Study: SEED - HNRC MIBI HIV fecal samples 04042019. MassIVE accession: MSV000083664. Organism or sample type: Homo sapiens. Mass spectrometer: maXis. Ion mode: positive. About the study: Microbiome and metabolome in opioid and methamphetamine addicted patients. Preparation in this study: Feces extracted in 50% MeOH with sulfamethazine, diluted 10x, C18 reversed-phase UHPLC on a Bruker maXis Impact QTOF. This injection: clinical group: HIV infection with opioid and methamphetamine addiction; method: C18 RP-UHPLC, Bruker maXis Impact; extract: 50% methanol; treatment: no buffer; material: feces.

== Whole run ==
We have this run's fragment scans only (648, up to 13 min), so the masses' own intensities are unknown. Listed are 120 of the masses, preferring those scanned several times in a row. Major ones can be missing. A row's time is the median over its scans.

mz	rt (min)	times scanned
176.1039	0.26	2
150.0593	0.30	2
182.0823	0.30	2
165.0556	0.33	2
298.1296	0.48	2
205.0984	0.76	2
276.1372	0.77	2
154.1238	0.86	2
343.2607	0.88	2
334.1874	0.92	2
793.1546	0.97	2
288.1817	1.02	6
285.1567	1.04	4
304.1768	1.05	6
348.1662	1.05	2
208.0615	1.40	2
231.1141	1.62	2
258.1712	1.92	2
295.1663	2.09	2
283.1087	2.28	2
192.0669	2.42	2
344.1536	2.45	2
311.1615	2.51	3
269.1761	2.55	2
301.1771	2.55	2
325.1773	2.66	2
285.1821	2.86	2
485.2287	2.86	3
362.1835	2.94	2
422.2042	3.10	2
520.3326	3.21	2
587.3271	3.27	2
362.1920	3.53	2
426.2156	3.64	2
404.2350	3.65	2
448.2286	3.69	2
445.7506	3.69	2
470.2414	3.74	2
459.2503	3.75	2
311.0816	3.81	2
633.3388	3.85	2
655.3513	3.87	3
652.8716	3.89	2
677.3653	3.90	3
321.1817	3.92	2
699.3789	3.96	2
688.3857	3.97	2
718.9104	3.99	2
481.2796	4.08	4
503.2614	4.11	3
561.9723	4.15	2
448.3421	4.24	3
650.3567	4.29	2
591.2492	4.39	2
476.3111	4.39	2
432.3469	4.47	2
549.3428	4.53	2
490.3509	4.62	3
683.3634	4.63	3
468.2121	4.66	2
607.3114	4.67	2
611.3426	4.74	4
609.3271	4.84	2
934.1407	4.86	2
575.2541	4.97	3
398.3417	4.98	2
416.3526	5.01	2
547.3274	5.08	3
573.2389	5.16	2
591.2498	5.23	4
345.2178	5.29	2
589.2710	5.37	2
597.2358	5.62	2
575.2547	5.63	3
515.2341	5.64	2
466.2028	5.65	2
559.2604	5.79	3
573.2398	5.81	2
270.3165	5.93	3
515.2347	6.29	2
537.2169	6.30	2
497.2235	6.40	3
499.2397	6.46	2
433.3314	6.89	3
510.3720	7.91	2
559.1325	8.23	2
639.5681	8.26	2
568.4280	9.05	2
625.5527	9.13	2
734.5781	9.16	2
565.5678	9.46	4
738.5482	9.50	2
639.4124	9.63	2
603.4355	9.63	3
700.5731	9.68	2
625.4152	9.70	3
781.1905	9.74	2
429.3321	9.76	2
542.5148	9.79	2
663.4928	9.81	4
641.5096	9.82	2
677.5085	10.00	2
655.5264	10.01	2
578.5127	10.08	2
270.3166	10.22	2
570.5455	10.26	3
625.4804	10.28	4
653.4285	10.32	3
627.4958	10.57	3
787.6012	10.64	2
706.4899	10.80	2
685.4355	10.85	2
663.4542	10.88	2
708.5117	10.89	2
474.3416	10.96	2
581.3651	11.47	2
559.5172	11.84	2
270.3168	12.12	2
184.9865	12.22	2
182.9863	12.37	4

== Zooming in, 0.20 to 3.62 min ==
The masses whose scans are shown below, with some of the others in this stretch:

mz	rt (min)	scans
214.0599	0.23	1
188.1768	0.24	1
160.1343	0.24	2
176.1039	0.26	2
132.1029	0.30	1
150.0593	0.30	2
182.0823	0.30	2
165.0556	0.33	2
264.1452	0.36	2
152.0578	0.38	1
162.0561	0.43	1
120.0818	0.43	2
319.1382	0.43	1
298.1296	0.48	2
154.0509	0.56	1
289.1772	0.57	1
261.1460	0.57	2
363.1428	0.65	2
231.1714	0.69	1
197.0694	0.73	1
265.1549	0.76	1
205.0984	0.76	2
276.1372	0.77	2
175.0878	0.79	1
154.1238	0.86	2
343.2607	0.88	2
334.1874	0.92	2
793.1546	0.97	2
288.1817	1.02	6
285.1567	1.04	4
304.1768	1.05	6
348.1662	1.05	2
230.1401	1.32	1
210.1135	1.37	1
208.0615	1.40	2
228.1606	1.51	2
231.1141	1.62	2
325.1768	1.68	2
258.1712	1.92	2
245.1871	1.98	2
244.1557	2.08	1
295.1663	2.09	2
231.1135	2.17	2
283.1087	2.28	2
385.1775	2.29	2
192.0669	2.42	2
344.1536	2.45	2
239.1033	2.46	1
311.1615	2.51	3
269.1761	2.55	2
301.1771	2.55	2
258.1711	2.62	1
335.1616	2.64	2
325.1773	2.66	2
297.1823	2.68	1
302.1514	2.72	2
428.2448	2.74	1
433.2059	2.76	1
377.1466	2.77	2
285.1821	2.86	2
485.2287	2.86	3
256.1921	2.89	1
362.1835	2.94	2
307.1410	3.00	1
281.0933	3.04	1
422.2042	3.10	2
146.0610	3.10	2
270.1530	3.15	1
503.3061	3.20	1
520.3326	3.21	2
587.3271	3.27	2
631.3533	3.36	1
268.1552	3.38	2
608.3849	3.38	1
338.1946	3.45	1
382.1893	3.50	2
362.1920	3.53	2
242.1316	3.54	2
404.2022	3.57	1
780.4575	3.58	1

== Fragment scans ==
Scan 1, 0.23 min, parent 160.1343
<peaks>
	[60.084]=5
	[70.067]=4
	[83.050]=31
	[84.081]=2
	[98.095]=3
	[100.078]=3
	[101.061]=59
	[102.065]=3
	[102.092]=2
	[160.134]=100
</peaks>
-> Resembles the [M]+ spectrum of Carnitine (C[N+](C)(C)CC(O)CC(=O)O, m/z 162.1125); the precursor differs by +CH2 -O. (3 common, 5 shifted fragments) That gives C8H18NO2+. The scaffold is a hypothesis.

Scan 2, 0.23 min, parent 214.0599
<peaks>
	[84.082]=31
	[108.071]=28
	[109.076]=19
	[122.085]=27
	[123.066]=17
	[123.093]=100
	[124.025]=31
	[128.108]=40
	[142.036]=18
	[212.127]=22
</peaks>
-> The ion is C6H13KN3O3+. Another ion of the same compound would help confirm this. Some main peaks are unassigned, so the spectrum may be mixed.

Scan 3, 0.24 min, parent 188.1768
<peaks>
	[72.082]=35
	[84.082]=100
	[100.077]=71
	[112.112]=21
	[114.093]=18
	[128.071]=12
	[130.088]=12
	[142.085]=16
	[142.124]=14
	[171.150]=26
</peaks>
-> Ion C9H22N3O+, likely [M+H]+ of C9H21N3O; structure open. Class: Carboximidic acids and derivatives.
Structure candidates for C9H21N3O [M+H]+, most likely first: N1-Acetylspermidine, CC(=O)NCCCNCCCCN: 21% | N8-Acetylspermidine, CC(=O)NCCCCNCCCN: 3% | not listed: 76%

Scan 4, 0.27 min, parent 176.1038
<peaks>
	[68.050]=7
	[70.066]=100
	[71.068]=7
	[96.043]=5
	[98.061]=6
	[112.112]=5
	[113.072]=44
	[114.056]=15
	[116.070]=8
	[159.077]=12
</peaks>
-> Formula C6H13N3O3, ion [M+H]+. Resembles Citrulline (NC(=O)NCCCC(N)C(=O)O) but not peak for peak; possibly an isomer. Class: Carboxylic acids and derivatives.

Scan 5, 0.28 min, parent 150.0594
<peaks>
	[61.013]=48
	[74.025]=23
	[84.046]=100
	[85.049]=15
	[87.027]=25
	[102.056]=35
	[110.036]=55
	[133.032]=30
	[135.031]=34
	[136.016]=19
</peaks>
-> The ion is C5H12NO2S+. Class: Carboxylic acids and derivatives.

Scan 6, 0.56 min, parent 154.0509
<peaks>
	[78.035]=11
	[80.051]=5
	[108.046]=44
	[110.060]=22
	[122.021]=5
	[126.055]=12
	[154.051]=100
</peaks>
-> Ion C7H8NO3+, likely [M+H]+ of C7H7NO3; structure open. Class: Pyridines and derivatives.
Structure candidates for C7H7NO3 [M+H]+, most likely first: 1-Methyl-6-oxo-1,6-dihydropyridine-3-carboxylic acid, Cn1cc(C(=O)O)ccc1=O: 18% | not listed: 82%

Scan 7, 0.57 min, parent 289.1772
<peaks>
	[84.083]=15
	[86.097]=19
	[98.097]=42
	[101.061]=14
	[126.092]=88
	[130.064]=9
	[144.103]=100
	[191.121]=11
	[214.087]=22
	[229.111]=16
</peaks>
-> Ion C13H25N2O5+, likely [M+H]+ of C13H24N2O5; structure open. Class: Carboxylic acids and derivatives.

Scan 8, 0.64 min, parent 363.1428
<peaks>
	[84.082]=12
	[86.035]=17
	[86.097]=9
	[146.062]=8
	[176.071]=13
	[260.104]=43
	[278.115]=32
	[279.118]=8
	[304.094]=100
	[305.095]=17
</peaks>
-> Fragments with one fitting formula: 86.097 C5H12N+, 84.082 C5H10N+.

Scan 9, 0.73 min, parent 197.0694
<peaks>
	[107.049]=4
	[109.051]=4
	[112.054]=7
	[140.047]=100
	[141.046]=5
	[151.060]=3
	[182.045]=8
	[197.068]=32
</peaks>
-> [M+H]+ of C7H8N4O3; best candidate, uncertain: 1,7-dimethyluric acid, Cn1c(=O)[nH]c2[nH]c(=O)n(C)c2c1=O. Class: Imidazopyrimidines.
Structure candidates for C7H8N4O3 [M+H]+, most likely first: 1,7-dimethyluric acid, Cn1c(=O)[nH]c2[nH]c(=O)n(C)c2c1=O: 59% | 6,8-dihydroxy-3,7-dimethylpurin-2-one, Cn1c(=O)[nH]c(=O)c2c1[nH]c(=O)n2C: 3% | not listed: 38%

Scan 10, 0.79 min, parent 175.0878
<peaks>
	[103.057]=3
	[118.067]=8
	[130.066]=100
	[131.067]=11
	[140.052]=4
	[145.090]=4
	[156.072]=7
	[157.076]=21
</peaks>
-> Ion C10H11N2O+, likely [M+H]+ of C10H10N2O; structure open.
Structure candidates for C10H10N2O [M+H]+, most likely first: 2-amino-1-(1H-indol-3-yl)ethanone, NCC(=O)c1c[nH]c2ccccc12: 17% | not listed: 83%

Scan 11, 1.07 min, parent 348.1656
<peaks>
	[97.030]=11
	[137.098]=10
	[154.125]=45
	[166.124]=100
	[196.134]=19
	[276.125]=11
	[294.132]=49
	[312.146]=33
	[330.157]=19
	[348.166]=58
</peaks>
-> Ion C15H26NO8+, likely [M+H]+ of C15H25NO8; structure open.
Structure candidates for C15H25NO8 [M+H]+, most likely first: O=C(O)CC1(CNC(=O)C2OC(O)C(O)C(O)C2O)CCCCC1 (in silico): 14% | O=C(O)CC1(CNC2OC(C(=O)O)C(O)C(O)C2O)CCCCC1 (in silico): 3% | not listed: 83%

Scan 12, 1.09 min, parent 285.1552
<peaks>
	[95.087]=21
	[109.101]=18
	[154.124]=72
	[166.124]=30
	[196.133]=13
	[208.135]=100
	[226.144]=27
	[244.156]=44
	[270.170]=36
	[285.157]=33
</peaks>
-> Fragments with one fitting formula: 95.087 C7H11+. Ranked ion formulas (unconfirmed): C12H21N4O4+, score 0.49.

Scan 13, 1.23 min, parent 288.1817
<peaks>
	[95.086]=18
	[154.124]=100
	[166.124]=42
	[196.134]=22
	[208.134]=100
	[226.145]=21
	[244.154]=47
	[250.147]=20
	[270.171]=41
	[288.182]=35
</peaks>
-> Ion C14H26NO5+, likely [M+H]+ of C14H25NO5; structure open.

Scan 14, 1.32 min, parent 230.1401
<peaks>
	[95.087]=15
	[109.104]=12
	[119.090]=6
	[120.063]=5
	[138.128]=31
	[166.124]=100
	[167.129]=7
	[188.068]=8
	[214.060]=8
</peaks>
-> Ion C11H20NO4+, likely [M+H]+ of C11H19NO4; structure open. Class: Carboxylic acids and derivatives.
Structure candidates for C11H19NO4 [M+H]+, most likely first: O=C(O)CNCC1(CC(=O)O)CCCCC1 (in silico): 17% | not listed: 83%

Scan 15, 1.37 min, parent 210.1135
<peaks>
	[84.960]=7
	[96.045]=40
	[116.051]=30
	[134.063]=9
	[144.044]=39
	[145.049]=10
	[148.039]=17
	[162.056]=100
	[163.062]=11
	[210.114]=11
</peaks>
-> The ion is C11H16NO3+.

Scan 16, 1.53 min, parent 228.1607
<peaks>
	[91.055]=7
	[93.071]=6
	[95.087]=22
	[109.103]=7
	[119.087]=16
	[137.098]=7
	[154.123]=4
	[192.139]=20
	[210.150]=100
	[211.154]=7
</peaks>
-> Ion C12H22NO3+, likely [M+H]+ of C12H21NO3; structure open.

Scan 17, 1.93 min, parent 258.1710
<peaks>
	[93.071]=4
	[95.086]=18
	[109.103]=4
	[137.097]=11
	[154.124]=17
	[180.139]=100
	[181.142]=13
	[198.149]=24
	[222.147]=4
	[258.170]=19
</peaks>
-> Ion C13H24NO4+, likely [M+H]+ of C13H23NO4; structure open. Class: Carboxylic acids and derivatives.
Structure candidates for C13H23NO4 [M+H]+, most likely first: COC(=O)C(C)NCC1(CC(=O)O)CCCCC1 (in silico): 19% | not listed: 81%

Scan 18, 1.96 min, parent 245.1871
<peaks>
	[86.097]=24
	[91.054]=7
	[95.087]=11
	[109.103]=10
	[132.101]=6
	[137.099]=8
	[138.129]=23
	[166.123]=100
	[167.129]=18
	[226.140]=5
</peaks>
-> The ion is C12H25N2O3+. Class: Carboxylic acids and derivatives.

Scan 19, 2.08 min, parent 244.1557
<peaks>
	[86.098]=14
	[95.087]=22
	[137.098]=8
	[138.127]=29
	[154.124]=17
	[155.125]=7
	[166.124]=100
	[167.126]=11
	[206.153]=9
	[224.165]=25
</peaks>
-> The ion is C12H22NO4+. Class: Carboxylic acids and derivatives.

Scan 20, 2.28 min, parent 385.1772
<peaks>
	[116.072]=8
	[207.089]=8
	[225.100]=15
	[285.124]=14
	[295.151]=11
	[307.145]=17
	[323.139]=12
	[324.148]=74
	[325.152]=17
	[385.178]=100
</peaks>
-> Fragments with one fitting formula: 116.072 C5H10NO2+.

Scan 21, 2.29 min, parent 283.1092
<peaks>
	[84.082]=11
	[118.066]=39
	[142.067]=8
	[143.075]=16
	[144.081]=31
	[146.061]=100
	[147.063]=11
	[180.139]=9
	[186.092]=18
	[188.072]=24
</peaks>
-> The ion is C16H15N2O3+.
Structure candidates for C16H15N2O3 [M]+, most likely first: O=C(O)C(Cc1c[nH]c2ccccc12)[n+]1cccc(O)c1 (in silico): 23% | not listed: 77%

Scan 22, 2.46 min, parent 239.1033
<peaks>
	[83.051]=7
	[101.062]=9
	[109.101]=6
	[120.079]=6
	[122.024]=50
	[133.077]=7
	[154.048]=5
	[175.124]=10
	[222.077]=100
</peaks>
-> The ion is C11H15N2O4+.

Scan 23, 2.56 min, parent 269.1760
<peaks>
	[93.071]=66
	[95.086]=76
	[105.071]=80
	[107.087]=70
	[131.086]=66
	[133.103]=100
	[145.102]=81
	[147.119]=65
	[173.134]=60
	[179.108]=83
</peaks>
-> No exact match. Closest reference: Verrucarol, CC1=CC2OC3CC(O)C(C)(C2(CO)CC1)C31CO1 ([M+H]+ 267.1591), shifted by +2.0157 (+H2). 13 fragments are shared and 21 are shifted. So [M+H]+ of C15H24O4. Probably two more hydrogens (a reduced form); the site is not known. The formula is firmer than the structure.

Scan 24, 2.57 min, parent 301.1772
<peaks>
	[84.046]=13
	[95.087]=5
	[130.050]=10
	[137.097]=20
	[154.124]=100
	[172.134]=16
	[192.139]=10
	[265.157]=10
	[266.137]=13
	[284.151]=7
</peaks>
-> Ion C14H25N2O5+, likely [M+H]+ of C14H24N2O5; structure open. Class: Carboxylic acids and derivatives.
Structure candidates for C14H24N2O5 [M+H]+, most likely first: NC(CCC(=O)NCC1(CC(=O)O)CCCCC1)C(=O)O (in silico): 22% | not listed: 78%

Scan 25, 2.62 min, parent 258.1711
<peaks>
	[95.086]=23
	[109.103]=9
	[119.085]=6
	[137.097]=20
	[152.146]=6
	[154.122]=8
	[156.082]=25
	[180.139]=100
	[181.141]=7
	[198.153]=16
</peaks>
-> Ion C13H24NO4+, likely [M+H]+ of C13H23NO4; structure open. Class: Carboxylic acids and derivatives.
Structure candidates for C13H23NO4 [M+H]+, most likely first: COC(=O)C(C)NCC1(CC(=O)O)CCCCC1 (in silico): 19% | not listed: 81%

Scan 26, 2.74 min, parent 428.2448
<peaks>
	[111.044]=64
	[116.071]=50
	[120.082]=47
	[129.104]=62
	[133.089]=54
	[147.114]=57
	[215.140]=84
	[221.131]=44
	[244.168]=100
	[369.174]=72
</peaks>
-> Neutral losses: C3H9N to 369.174. Fragments with one fitting formula: 116.071 C5H10NO2+.

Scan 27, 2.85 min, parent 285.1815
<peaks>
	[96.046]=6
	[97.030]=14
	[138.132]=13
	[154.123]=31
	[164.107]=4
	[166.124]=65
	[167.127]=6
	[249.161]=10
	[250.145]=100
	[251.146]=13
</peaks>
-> The ion is C14H25N2O4+.

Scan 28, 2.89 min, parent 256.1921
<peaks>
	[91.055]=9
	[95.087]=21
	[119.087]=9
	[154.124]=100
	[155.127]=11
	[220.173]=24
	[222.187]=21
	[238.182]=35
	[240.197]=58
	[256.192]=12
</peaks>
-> Ion C14H26NO3+, likely [M+H]+ of C14H25NO3; structure open.
Structure candidates for C14H25NO3 [M+H]+, most likely first: 2-[1-[(pentanoylamino)methyl]cyclohexyl]acetic acid, CCCCC(=O)NCC1(CC(=O)O)CCCCC1: 24% | 2-[1-[(3-methylbutanoylamino)methyl]cyclohexyl]acetic acid, CC(C)CC(=O)NCC1(CC(=O)O)CCCCC1: 17% | 2-[1-[(2-methylbutanoylamino)methyl]cyclohexyl]acetic acid, CCC(C)C(=O)NCC1(CC(=O)O)CCCCC1: 10% | CC(C)(C)C(=O)NCC1(CC(=O)O)CCCCC1: 6% | not listed: 43%

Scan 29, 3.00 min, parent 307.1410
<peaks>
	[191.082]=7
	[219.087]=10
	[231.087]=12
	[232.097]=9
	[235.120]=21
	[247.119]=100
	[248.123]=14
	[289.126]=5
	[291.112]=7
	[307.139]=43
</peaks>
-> Neutral losses: C2H4O2 to 247.119. Ion C14H19N4O4+, likely [M+H]+ of C14H18N4O4; structure open.

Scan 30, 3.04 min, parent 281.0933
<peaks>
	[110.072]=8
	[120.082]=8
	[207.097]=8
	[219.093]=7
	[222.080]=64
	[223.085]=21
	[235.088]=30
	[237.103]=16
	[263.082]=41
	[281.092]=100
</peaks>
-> Ion C16H13N2O3+, likely [M+H]+ of C16H12N2O3; structure open.

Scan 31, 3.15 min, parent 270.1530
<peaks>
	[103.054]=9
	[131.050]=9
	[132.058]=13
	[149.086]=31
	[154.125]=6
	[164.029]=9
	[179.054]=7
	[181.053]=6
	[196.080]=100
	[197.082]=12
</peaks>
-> Ion C14H24NO2S+, likely [M+H]+ of C14H23NO2S; structure open.

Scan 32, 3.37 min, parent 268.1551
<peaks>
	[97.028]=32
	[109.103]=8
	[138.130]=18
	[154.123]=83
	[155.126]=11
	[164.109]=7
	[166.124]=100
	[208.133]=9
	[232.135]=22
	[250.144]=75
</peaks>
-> Ion C14H22NO4+, likely [M+H]+ of C14H21NO4; structure open.

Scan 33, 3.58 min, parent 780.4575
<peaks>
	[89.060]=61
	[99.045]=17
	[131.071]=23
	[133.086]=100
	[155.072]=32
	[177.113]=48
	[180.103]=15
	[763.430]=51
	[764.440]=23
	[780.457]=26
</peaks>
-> Neutral losses: NH3 to 763.430. Fragments with one fitting formula: 89.060 C4H9O2+.

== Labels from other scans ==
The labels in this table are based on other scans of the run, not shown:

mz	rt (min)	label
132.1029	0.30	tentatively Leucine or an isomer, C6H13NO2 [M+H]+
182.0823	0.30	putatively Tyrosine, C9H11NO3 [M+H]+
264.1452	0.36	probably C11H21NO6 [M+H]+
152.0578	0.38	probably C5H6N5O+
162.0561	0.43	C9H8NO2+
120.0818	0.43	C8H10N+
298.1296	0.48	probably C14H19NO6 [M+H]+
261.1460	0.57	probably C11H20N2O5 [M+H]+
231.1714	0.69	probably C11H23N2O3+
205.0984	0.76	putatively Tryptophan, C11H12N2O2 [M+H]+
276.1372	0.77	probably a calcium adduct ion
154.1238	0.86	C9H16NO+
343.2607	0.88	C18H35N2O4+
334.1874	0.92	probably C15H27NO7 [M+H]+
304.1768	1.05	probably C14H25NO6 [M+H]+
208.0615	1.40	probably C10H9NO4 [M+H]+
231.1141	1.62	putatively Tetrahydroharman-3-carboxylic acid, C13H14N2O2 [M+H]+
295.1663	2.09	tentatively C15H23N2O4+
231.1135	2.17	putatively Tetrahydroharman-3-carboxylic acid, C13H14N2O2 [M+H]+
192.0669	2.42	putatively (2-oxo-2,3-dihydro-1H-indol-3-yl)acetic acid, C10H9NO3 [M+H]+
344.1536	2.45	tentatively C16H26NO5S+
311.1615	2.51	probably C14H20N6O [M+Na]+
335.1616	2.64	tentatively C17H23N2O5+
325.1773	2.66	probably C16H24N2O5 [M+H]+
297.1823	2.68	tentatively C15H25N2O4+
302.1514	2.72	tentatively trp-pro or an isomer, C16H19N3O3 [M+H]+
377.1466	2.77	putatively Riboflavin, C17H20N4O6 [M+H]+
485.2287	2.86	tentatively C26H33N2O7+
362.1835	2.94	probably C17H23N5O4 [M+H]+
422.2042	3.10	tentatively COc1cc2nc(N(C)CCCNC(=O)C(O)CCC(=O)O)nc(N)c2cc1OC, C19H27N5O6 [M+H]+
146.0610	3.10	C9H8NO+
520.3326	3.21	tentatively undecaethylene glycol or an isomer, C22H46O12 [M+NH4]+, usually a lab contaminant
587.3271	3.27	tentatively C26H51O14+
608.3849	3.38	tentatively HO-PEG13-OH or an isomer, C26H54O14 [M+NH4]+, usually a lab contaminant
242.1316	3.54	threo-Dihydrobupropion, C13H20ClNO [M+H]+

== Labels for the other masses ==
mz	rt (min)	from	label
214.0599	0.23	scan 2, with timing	probably [M+K]+ of the molecule that gives 176.1039 (tentatively Citrulline or an isomer)
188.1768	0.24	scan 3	probably C9H21N3O [M+H]+
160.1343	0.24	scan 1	C8H18NO2+
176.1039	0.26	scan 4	tentatively Citrulline or an isomer, C6H13N3O3 [M+H]+
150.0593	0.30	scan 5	C5H12NO2S+
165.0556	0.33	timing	probably [M+H-NH3]+ of the molecule that gives 182.0823 (putatively Tyrosine)
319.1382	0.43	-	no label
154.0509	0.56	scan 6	probably C7H7NO3 [M+H]+
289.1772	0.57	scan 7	probably C13H24N2O5 [M+H]+
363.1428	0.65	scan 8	no label
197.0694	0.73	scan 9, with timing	tentatively 1,7-dimethyluric acid, C7H8N4O3 [M+H]+, though it may just be [M+Na]+ of the molecule that gives 175.0878 (C10H10N2O)
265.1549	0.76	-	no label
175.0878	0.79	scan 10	probably C10H10N2O [M+H]+
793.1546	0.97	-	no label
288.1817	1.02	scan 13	probably C14H25NO5 [M+H]+
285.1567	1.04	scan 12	no label
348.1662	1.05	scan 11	probably C15H25NO8 [M+H]+
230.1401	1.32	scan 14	probably C11H19NO4 [M+H]+
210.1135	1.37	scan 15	C11H16NO3+
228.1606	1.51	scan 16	probably C12H21NO3 [M+H]+
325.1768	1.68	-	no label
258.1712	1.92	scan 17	probably C13H23NO4 [M+H]+
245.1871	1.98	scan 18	C12H25N2O3+
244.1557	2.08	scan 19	C12H22NO4+
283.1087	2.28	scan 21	C16H15N2O3+
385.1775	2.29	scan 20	no label
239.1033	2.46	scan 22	C11H15N2O4+
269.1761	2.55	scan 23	probably C15H24O4 [M+H]+
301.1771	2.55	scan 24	probably C14H24N2O5 [M+H]+
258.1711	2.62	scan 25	probably C13H23NO4 [M+H]+
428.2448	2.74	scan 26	no label
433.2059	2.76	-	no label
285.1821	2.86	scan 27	C14H25N2O4+
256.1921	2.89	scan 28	probably C14H25NO3 [M+H]+
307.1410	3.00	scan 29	probably C14H18N4O4 [M+H]+
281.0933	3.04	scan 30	probably C16H12N2O3 [M+H]+
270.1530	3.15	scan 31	probably C14H23NO2S [M+H]+
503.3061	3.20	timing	probably [M+H]+ of the molecule that gives 520.3326 (tentatively undecaethylene glycol or an isomer), usually a lab contaminant
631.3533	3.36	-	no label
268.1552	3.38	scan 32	probably C14H21NO4 [M+H]+
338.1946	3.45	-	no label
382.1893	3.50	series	likely an ethoxylated polymer, in a series 44.026 Da apart in neutral mass
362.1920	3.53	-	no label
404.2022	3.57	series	likely an ethoxylated polymer, in a series 44.026 Da apart in neutral mass
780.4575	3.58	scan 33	no label

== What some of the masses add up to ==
- At 0.26 min, 2 masses probably come from one molecule, tentatively Citrulline or an isomer (C6H13N3O3): 176.1039 [M+H]+ and 214.0599 [M+K]+.
- At 0.30 min, 2 masses probably come from one molecule, putatively Tyrosine (C9H11NO3): 182.0823 [M+H]+ and 165.0556 [M+H-NH3]+.
- At 3.21 min, 2 masses probably come from one molecule, tentatively undecaethylene glycol or an isomer (C22H46O12), usually a lab contaminant: 520.3326 [M+NH4]+ and 503.3061 [M+H]+.